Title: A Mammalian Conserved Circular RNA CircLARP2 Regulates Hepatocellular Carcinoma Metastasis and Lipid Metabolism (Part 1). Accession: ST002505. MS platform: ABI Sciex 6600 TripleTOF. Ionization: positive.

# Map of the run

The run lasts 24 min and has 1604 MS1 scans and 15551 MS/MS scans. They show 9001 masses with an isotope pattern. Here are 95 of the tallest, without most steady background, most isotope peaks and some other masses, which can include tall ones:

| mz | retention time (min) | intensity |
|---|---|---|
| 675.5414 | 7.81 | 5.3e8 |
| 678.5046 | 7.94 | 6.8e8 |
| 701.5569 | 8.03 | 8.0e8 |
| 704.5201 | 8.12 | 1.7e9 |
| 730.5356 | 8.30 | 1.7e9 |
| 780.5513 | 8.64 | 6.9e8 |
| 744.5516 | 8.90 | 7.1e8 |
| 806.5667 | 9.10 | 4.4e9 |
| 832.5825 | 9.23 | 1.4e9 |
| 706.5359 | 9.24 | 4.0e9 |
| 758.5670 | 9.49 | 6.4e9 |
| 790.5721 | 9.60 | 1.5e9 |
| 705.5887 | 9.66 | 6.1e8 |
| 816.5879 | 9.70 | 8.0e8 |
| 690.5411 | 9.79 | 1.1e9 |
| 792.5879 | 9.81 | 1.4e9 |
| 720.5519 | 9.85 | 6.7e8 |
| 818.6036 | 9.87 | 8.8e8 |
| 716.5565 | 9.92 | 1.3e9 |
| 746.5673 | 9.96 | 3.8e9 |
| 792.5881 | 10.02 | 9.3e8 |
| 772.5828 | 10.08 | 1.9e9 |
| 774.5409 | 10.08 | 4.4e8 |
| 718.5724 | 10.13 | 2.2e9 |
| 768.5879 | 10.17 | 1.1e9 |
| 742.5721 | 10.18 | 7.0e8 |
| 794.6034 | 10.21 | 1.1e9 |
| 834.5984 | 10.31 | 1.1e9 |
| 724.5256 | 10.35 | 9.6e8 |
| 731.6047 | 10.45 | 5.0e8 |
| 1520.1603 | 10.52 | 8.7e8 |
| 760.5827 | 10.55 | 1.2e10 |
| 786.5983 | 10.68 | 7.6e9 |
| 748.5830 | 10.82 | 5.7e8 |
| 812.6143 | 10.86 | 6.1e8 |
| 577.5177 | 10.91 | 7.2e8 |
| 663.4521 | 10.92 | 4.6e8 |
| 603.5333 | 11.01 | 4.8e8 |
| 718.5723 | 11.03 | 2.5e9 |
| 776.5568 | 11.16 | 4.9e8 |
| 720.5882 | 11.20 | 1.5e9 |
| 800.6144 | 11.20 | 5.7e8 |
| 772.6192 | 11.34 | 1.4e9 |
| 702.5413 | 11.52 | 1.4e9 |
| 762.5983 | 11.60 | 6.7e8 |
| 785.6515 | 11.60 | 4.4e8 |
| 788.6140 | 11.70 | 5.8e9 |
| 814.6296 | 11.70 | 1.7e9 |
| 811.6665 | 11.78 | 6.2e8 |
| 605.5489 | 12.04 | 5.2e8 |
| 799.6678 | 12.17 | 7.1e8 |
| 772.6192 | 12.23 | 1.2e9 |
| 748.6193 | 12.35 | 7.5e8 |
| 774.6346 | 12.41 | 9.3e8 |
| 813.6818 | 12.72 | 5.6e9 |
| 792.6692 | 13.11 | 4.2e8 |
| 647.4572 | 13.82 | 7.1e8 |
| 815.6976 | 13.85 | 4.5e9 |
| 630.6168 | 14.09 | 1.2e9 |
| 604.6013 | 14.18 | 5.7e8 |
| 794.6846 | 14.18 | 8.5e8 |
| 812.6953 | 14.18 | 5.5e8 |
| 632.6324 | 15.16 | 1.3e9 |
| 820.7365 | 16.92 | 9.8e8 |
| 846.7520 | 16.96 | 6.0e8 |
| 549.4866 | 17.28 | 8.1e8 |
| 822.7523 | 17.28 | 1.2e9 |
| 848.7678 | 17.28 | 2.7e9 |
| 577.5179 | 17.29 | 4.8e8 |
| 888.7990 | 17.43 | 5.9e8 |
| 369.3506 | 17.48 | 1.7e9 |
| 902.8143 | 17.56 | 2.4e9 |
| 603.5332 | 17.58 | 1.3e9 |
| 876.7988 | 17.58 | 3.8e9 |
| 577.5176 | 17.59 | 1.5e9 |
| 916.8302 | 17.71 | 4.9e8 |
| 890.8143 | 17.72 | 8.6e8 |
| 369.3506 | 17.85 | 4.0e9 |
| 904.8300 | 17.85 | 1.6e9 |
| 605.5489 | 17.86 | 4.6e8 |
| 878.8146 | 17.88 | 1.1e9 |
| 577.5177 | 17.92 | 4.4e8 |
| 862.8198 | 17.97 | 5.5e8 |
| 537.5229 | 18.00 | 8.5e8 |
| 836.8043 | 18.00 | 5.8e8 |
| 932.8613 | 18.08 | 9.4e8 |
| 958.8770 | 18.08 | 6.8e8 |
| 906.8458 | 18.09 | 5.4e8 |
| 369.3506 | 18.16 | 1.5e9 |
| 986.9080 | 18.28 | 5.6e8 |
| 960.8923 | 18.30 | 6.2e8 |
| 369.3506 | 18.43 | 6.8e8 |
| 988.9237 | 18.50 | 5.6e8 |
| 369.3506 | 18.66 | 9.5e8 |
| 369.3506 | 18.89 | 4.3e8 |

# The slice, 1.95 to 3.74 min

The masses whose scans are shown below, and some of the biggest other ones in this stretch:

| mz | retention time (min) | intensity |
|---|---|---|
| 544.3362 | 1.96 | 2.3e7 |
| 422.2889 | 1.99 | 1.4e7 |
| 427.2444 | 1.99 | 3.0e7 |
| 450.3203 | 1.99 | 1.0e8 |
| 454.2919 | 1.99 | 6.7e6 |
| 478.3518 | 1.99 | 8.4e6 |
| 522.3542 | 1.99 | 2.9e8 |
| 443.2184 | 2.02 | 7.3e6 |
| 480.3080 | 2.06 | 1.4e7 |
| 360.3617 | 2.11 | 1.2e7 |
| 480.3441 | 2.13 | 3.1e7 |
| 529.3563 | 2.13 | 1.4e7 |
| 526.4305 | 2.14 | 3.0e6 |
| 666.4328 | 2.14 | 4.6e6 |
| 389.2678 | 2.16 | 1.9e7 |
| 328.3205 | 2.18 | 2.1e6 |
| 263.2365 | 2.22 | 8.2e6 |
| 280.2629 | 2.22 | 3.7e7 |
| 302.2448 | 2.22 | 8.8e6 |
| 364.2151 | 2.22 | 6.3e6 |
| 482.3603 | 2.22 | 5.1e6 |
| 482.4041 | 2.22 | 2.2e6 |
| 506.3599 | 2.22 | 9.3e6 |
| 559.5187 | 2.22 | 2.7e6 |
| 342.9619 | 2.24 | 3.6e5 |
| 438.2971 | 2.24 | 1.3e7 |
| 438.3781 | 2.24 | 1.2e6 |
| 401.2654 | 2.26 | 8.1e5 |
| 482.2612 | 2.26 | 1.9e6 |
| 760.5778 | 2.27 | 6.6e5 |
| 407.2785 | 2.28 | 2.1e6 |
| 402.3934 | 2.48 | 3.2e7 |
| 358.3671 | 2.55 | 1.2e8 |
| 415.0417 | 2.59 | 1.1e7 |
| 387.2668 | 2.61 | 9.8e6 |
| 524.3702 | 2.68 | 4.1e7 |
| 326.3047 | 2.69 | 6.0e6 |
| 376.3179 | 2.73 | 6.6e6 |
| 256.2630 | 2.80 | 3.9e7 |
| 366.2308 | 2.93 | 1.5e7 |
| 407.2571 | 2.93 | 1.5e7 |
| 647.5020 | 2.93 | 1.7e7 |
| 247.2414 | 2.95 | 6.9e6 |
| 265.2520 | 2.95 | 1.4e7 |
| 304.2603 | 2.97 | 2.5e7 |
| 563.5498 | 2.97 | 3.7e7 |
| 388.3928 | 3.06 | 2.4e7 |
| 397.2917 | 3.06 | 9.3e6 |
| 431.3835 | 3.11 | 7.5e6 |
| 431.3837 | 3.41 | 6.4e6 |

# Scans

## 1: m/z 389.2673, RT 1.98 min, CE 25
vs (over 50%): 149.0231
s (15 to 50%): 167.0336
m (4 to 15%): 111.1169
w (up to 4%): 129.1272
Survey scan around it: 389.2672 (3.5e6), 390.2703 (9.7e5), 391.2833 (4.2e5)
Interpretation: The ion is C24H37O4+. Likely class: Benzene and substituted derivatives.
Annotated peaks:
- 167.0336 = C8H7O4+
- 149.0231 = C8H5O3+
- 111.1169 = C8H15+

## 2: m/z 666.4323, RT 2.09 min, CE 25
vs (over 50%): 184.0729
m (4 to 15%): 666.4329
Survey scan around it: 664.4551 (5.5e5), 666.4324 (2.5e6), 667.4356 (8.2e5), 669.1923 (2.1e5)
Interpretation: The ion is C33H65NO10P+. Likely class: Glycerophospholipids.
Annotated peaks:
- 666.4329 = precursor
- 184.0729 = C5H15NO4P+

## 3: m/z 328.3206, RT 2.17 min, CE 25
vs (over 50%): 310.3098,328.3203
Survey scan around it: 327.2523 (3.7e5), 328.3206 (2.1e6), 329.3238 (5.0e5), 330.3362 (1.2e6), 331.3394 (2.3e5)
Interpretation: The ion is C20H42NO2+.
Annotated peaks:
- 328.3203 = precursor
- 310.3098 = C20H40NO+

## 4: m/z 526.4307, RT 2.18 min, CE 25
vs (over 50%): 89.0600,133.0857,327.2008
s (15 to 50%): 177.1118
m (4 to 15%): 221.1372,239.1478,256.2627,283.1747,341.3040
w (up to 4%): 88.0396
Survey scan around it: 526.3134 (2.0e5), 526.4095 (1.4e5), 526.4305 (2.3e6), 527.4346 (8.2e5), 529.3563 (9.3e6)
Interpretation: C27H60NO8+; most likely C27H56O8 as [M+NH4]+. No structure assigned. Likely class: Organooxygen compounds.
Annotated peaks:
- 327.2008 = C14H31O8+
- 283.1747 = C12H27O7+
- 256.2627 = C16H34NO+
Structure candidates for C27H56O8 [M+NH4]+, most likely first:
- CCCCCCCCCCCCCOCCOCCOCCOCCOCCOCCOCCO, p=19%
- CCCCCCCCCCCC(C)OCCOCCOCCOCCOCCOCCOCCO (in silico), p=10%
- something else, p=71%

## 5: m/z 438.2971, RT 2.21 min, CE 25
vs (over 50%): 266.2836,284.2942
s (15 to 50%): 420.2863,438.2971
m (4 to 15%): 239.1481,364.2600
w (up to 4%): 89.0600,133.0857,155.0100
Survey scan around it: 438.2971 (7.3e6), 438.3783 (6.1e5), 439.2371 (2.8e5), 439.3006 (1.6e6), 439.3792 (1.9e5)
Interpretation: C21H44NO6P, seen as [M+H]+: LPE O-16:1. Compound class: ether lysophosphatidylethanolamine.
Annotated peaks:
- 438.2971 = precursor
- 420.2863 = C21H43NO5P+
- 284.2942 = C18H38NO+
- 266.2836 = C18H36N+
- 155.0100 = C3H8O5P+

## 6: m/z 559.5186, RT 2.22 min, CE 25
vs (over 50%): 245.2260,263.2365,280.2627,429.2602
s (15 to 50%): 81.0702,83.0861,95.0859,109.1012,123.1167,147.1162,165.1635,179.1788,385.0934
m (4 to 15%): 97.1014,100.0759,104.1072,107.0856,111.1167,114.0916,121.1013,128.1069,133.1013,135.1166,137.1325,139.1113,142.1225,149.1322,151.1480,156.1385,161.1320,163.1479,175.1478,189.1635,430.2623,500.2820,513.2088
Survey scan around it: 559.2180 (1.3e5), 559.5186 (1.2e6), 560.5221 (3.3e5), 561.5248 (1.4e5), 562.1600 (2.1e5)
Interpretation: The ion is C36H67N2O2+.
Annotated peaks:
- 263.2365 = C18H31O+
- 245.2260 = C18H29+
- 189.1635 = C14H21+
- 179.1788 = C13H23+
- 175.1478 = C13H19+
- 165.1635 = C12H21+
- 163.1479 = C12H19+
- 161.1320 = C12H17+
- 156.1385 = C9H18NO+
- 151.1480 = C11H19+
- 149.1322 = C11H17+
- 147.1162 = C11H15+
- 142.1225 = C8H16NO+
- 139.1113 = C9H15O+
- 137.1325 = C10H17+
- 135.1166 = C10H15+
- 133.1013 = C10H13+
- 128.1069 = C7H14NO+
- 123.1167 = C9H15+
- 121.1013 = C9H13+
- 114.0916 = C6H12NO+
- 111.1167 = C8H15+
- 109.1012 = C8H13+
- 107.0856 = C8H11+
- 104.1072 = C5H14NO+
- 100.0759 = C5H10NO+
- 97.1014 = C7H13+
- 95.0859 = C7H11+
- 83.0861 = C6H11+
- 81.0702 = C6H9+

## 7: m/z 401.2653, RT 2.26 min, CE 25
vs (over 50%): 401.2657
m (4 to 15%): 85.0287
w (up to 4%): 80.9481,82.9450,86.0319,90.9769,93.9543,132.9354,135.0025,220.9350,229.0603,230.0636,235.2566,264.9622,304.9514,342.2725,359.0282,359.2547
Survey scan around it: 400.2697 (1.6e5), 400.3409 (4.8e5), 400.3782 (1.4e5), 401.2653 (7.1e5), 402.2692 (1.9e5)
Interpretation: Formula candidates: C23H38NaO4+, score 0.18. Low-mass fragments fit 85.0287 C4H5O2+.

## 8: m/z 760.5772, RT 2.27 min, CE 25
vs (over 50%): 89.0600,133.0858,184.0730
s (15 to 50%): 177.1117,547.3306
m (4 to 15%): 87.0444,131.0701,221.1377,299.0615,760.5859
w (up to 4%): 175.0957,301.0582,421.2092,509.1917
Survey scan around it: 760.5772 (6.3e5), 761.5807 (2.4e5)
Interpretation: Low-mass fragments fit 133.0858 C6H13O3+, 131.0701 C6H11O3+, 89.0600 C4H9O2+, 87.0444 C4H7O2+. Commonly read as 133.0858 (polyethylene glycol unit), 89.0600 (polyethylene glycol unit), though other structures fit.

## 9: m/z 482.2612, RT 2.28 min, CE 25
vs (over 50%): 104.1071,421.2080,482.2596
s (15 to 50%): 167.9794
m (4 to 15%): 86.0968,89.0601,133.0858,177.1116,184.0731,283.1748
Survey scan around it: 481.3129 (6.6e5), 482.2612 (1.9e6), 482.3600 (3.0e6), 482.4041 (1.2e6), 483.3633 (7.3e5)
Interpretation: Comes out with scan 5, and the two masses fit one molecule, C21H44NO6P, as [M+H]+ there and [M+2Na-H]+ here. Without that clue: Low-mass fragments fit 133.0858 C6H13O3+, 104.1071 C5H14NO+, 89.0601 C4H9O2+. Commonly read as 104.1071 (choline), though other structures fit. The spectrum may be mixed.

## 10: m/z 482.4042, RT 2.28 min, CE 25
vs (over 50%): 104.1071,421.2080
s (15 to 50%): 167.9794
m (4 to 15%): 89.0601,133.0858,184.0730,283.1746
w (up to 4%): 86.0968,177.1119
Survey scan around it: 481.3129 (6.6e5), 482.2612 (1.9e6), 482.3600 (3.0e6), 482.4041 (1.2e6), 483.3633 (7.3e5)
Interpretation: Ion formula probably C25H56NO7+. A better scan would help confirm this. The spectrum may be mixed.
Annotated peaks:
- 283.1746 = C12H27O7+

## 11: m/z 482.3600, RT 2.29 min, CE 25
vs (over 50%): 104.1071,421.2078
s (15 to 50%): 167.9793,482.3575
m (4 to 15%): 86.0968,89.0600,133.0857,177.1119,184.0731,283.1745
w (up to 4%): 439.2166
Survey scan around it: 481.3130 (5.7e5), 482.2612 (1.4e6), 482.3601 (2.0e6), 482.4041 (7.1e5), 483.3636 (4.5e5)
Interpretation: Probably LPC O-16:0, C24H52NO6P, as [M+H]+. The spectrum may be mixed.

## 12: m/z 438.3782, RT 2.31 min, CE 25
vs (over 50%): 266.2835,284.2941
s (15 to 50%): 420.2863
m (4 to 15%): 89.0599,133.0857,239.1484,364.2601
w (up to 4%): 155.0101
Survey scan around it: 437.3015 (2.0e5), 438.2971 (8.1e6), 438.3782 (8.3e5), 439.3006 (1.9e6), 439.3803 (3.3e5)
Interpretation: Ion formula probably C23H52NO6+. The call may need more than this one scan. The spectrum may be mixed.

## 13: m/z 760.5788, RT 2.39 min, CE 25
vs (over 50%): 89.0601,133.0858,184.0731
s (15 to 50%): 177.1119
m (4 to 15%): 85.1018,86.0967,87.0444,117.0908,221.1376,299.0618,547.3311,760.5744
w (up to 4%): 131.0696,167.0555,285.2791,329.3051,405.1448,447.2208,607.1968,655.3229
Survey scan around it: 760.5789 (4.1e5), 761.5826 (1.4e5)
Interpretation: Low-mass fragments fit 133.0858 C6H13O3+, 117.0908 C6H13O2+, 89.0601 C4H9O2+, 87.0444 C4H7O2+. Commonly read as 133.0858 (polyethylene glycol unit), 89.0601 (polyethylene glycol unit), though other structures fit.

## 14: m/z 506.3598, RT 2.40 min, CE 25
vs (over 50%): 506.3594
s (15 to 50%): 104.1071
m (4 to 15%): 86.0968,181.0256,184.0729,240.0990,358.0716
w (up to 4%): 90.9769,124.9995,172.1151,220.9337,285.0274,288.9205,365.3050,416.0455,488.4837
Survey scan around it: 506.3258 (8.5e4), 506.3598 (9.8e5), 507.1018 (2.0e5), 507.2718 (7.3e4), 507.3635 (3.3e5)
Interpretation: C26H53NO6P+; most likely C26H52NO6P as [M+H]+. No structure assigned. Likely class: Glycerophospholipids.
Annotated peaks:
- 506.3594 = precursor
- 365.3050 = C23H41O3+
- 240.0990 = C8H19NO5P+
- 184.0729 = C5H15NO4P+
- 181.0256 = C5H10O5P+
- 124.9995 = C2H6O4P+
- 104.1071 = C5H14NO+
- 86.0968 = C5H12N+

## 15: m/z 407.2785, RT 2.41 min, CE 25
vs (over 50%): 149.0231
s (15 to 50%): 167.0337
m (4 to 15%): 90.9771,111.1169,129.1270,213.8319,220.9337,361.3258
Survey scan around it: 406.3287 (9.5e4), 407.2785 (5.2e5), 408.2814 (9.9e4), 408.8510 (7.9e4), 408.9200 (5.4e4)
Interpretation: C24H39O5+; most likely C24H38O5 as [M+H]+. No structure assigned. Likely class: Benzene and substituted derivatives.
Annotated peaks:
- 167.0337 = C8H7O4+
- 149.0231 = C8H5O3+
- 129.1270 = C8H17O+
- 111.1169 = C8H15+
Structure candidates for C24H38O5 [M+H]+, most likely first:
- CCCCC(CC)COC(=O)c1ccccc1C(=O)OCC(CC)CC(O)CC, p=5%
- CCCCCCCCOC(=O)c1ccccc1C(=O)OCCCCCCCCO (in silico), p=5%
- something else, p=90%

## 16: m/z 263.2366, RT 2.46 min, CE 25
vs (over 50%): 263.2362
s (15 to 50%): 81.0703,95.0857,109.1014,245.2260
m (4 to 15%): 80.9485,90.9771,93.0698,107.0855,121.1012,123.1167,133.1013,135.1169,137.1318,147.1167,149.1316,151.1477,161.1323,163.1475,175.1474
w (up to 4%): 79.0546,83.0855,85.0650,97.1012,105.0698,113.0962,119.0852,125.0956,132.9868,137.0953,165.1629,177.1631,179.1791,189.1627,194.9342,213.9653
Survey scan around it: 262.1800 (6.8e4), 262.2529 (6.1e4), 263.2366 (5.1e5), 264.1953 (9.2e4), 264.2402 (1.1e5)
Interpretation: The ion is C18H31O+. Likely class: Fatty Acyls.
Annotated peaks:
- 263.2362 = precursor
- 245.2260 = C18H29+
- 179.1791 = C13H23+
- 177.1631 = C13H21+
- 175.1474 = C13H19+
- 165.1629 = C12H21+
- 163.1475 = C12H19+
- 161.1323 = C12H17+
- 151.1477 = C11H19+
- 147.1167 = C11H15+
- 137.1318 = C10H17+
- 137.0953 = C9H13O+
- 135.1169 = C10H15+
- 133.1013 = C10H13+
- 125.0956 = C8H13O+
- 123.1167 = C9H15+
- 121.1012 = C9H13+
- 119.0852 = C9H11+
- 113.0962 = C7H13O+
- 109.1014 = C8H13+
- 107.0855 = C8H11+
- 105.0698 = C8H9+
- 97.1012 = C7H13+
- 95.0857 = C7H11+
- 93.0698 = C7H9+
- 85.0650 = C5H9O+
- 83.0855 = C6H11+
- 81.0703 = C6H9+
- 79.0546 = C6H7+

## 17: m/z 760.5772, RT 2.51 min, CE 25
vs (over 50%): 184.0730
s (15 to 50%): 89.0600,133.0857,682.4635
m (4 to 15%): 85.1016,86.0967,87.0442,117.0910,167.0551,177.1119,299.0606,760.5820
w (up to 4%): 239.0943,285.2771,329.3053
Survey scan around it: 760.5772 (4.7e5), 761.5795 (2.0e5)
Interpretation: Low-mass fragments fit 133.0857 C6H13O3+, 117.0910 C6H13O2+, 89.0600 C4H9O2+, 86.0967 C5H12N+, 85.1016 C6H13+. Commonly read as 133.0857 (polyethylene glycol unit), 89.0600 (polyethylene glycol unit), though other structures fit.

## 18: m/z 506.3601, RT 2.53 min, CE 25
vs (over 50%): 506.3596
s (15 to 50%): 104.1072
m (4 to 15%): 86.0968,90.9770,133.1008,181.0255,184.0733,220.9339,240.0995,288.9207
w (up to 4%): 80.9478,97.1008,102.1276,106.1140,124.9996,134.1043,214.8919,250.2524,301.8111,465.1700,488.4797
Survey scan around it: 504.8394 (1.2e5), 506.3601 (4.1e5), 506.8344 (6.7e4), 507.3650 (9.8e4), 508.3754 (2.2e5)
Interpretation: C26H53NO6P+; most likely C26H52NO6P as [M+H]+. No structure assigned. Likely class: Glycerophospholipids.
Annotated peaks:
- 506.3596 = precursor
- 250.2524 = C17H32N+
- 240.0995 = C8H19NO5P+
- 184.0733 = C5H15NO4P+
- 181.0255 = C5H10O5P+
- 133.1008 = C10H13+
- 124.9996 = C2H6O4P+
- 104.1072 = C5H14NO+
- 102.1276 = C6H16N+
- 86.0968 = C5H12N+

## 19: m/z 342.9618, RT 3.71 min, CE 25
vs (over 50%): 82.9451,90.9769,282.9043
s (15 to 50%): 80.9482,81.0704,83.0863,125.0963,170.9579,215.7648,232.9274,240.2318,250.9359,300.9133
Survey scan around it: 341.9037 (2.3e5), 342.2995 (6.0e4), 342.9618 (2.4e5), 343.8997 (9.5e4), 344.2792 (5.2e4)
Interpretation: Likely inorganic or metal-containing ion.

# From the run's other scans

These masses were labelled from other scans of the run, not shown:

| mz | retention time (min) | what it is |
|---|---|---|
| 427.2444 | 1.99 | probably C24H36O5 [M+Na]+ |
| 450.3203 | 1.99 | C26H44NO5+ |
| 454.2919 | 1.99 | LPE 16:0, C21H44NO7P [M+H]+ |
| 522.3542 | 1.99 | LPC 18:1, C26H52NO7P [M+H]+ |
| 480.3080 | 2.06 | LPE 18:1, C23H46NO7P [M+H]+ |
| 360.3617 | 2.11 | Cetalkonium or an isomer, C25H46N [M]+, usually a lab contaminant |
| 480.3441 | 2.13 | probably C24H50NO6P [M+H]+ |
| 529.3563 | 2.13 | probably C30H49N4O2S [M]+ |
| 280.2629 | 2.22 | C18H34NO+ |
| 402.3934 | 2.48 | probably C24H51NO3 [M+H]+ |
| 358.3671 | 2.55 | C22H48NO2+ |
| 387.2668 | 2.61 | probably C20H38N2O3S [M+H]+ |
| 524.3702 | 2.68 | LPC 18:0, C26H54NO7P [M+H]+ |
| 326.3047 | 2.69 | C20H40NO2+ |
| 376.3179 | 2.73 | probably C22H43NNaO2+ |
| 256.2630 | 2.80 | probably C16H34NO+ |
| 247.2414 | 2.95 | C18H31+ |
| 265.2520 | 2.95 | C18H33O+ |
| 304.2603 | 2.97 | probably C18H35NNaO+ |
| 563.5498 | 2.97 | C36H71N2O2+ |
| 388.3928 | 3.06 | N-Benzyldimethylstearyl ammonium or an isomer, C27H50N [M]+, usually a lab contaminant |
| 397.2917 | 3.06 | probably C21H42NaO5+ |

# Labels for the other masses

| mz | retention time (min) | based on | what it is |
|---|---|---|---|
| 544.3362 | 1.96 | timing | probably [M+Na]+ of the molecule that gives 522.3542 (LPC 18:1) |
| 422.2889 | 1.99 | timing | probably [M+NH4]+ of the molecule that gives 427.2444 (C24H36O5) |
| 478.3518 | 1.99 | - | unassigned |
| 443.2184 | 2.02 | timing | probably [M+K]+ of the molecule that gives 427.2444 (C24H36O5) |
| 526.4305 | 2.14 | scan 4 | probably C27H56O8 [M+NH4]+ |
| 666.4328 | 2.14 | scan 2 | C33H65NO10P+ |
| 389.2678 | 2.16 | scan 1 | C24H37O4+ |
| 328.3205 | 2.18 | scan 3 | C20H42NO2+ |
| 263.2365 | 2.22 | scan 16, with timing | probably [M+H-NH3]+ of the molecule that gives 280.2629 (C18H33NO) |
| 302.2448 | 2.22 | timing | probably [M+Na]+ of the molecule that gives 280.2629 (C18H33NO) |
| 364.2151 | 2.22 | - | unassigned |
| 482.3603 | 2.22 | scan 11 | likely LPC O-16:0, C24H52NO6P [M+H]+ (the spectrum may be mixed) |
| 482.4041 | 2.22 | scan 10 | tentatively C25H56NO7+ (the spectrum may be mixed) |
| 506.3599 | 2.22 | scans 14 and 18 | probably C26H52NO6P [M+H]+ |
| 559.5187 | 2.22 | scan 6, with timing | probably [2M+H]+ of the molecule that gives 280.2629 (C18H33NO) |
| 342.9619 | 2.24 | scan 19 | probably an inorganic or metal-containing ion |
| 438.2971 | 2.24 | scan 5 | putatively LPE O-16:1, C21H44NO6P [M+H]+ |
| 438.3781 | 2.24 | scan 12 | tentatively C23H52NO6+ (the spectrum may be mixed) |
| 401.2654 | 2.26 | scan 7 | unassigned |
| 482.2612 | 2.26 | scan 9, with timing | probably [M+2Na-H]+ of the molecule that gives 438.2971 (putatively LPE O-16:1) |
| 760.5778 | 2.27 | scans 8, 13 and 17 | unassigned |
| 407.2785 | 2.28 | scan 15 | probably C24H38O5 [M+H]+ |
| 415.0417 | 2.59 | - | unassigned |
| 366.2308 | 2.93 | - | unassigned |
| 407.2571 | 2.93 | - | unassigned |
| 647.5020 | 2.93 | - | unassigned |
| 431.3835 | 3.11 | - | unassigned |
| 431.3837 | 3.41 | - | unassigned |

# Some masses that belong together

- At 1.99 min, 2 masses probably come from one molecule, LPC 18:1 (C26H52NO7P): 522.3542 [M+H]+ and 544.3362 [M+Na]+.
- At 1.99 min, 3 masses probably come from one molecule, C24H36O5: 427.2444 [M+Na]+, 422.2889 [M+NH4]+ and 443.2184 [M+K]+.
- At 2.22 min, 4 masses probably come from one molecule, C18H33NO: 280.2629 [M+H]+, 302.2448 [M+Na]+, 559.5187 [2M+H]+ and 263.2365 [M+H-NH3]+.
- At 2.24 min, 2 masses probably come from one molecule, putatively LPE O-16:1 (C21H44NO6P): 438.2971 [M+H]+ and 482.2612 [M+2Na-H]+.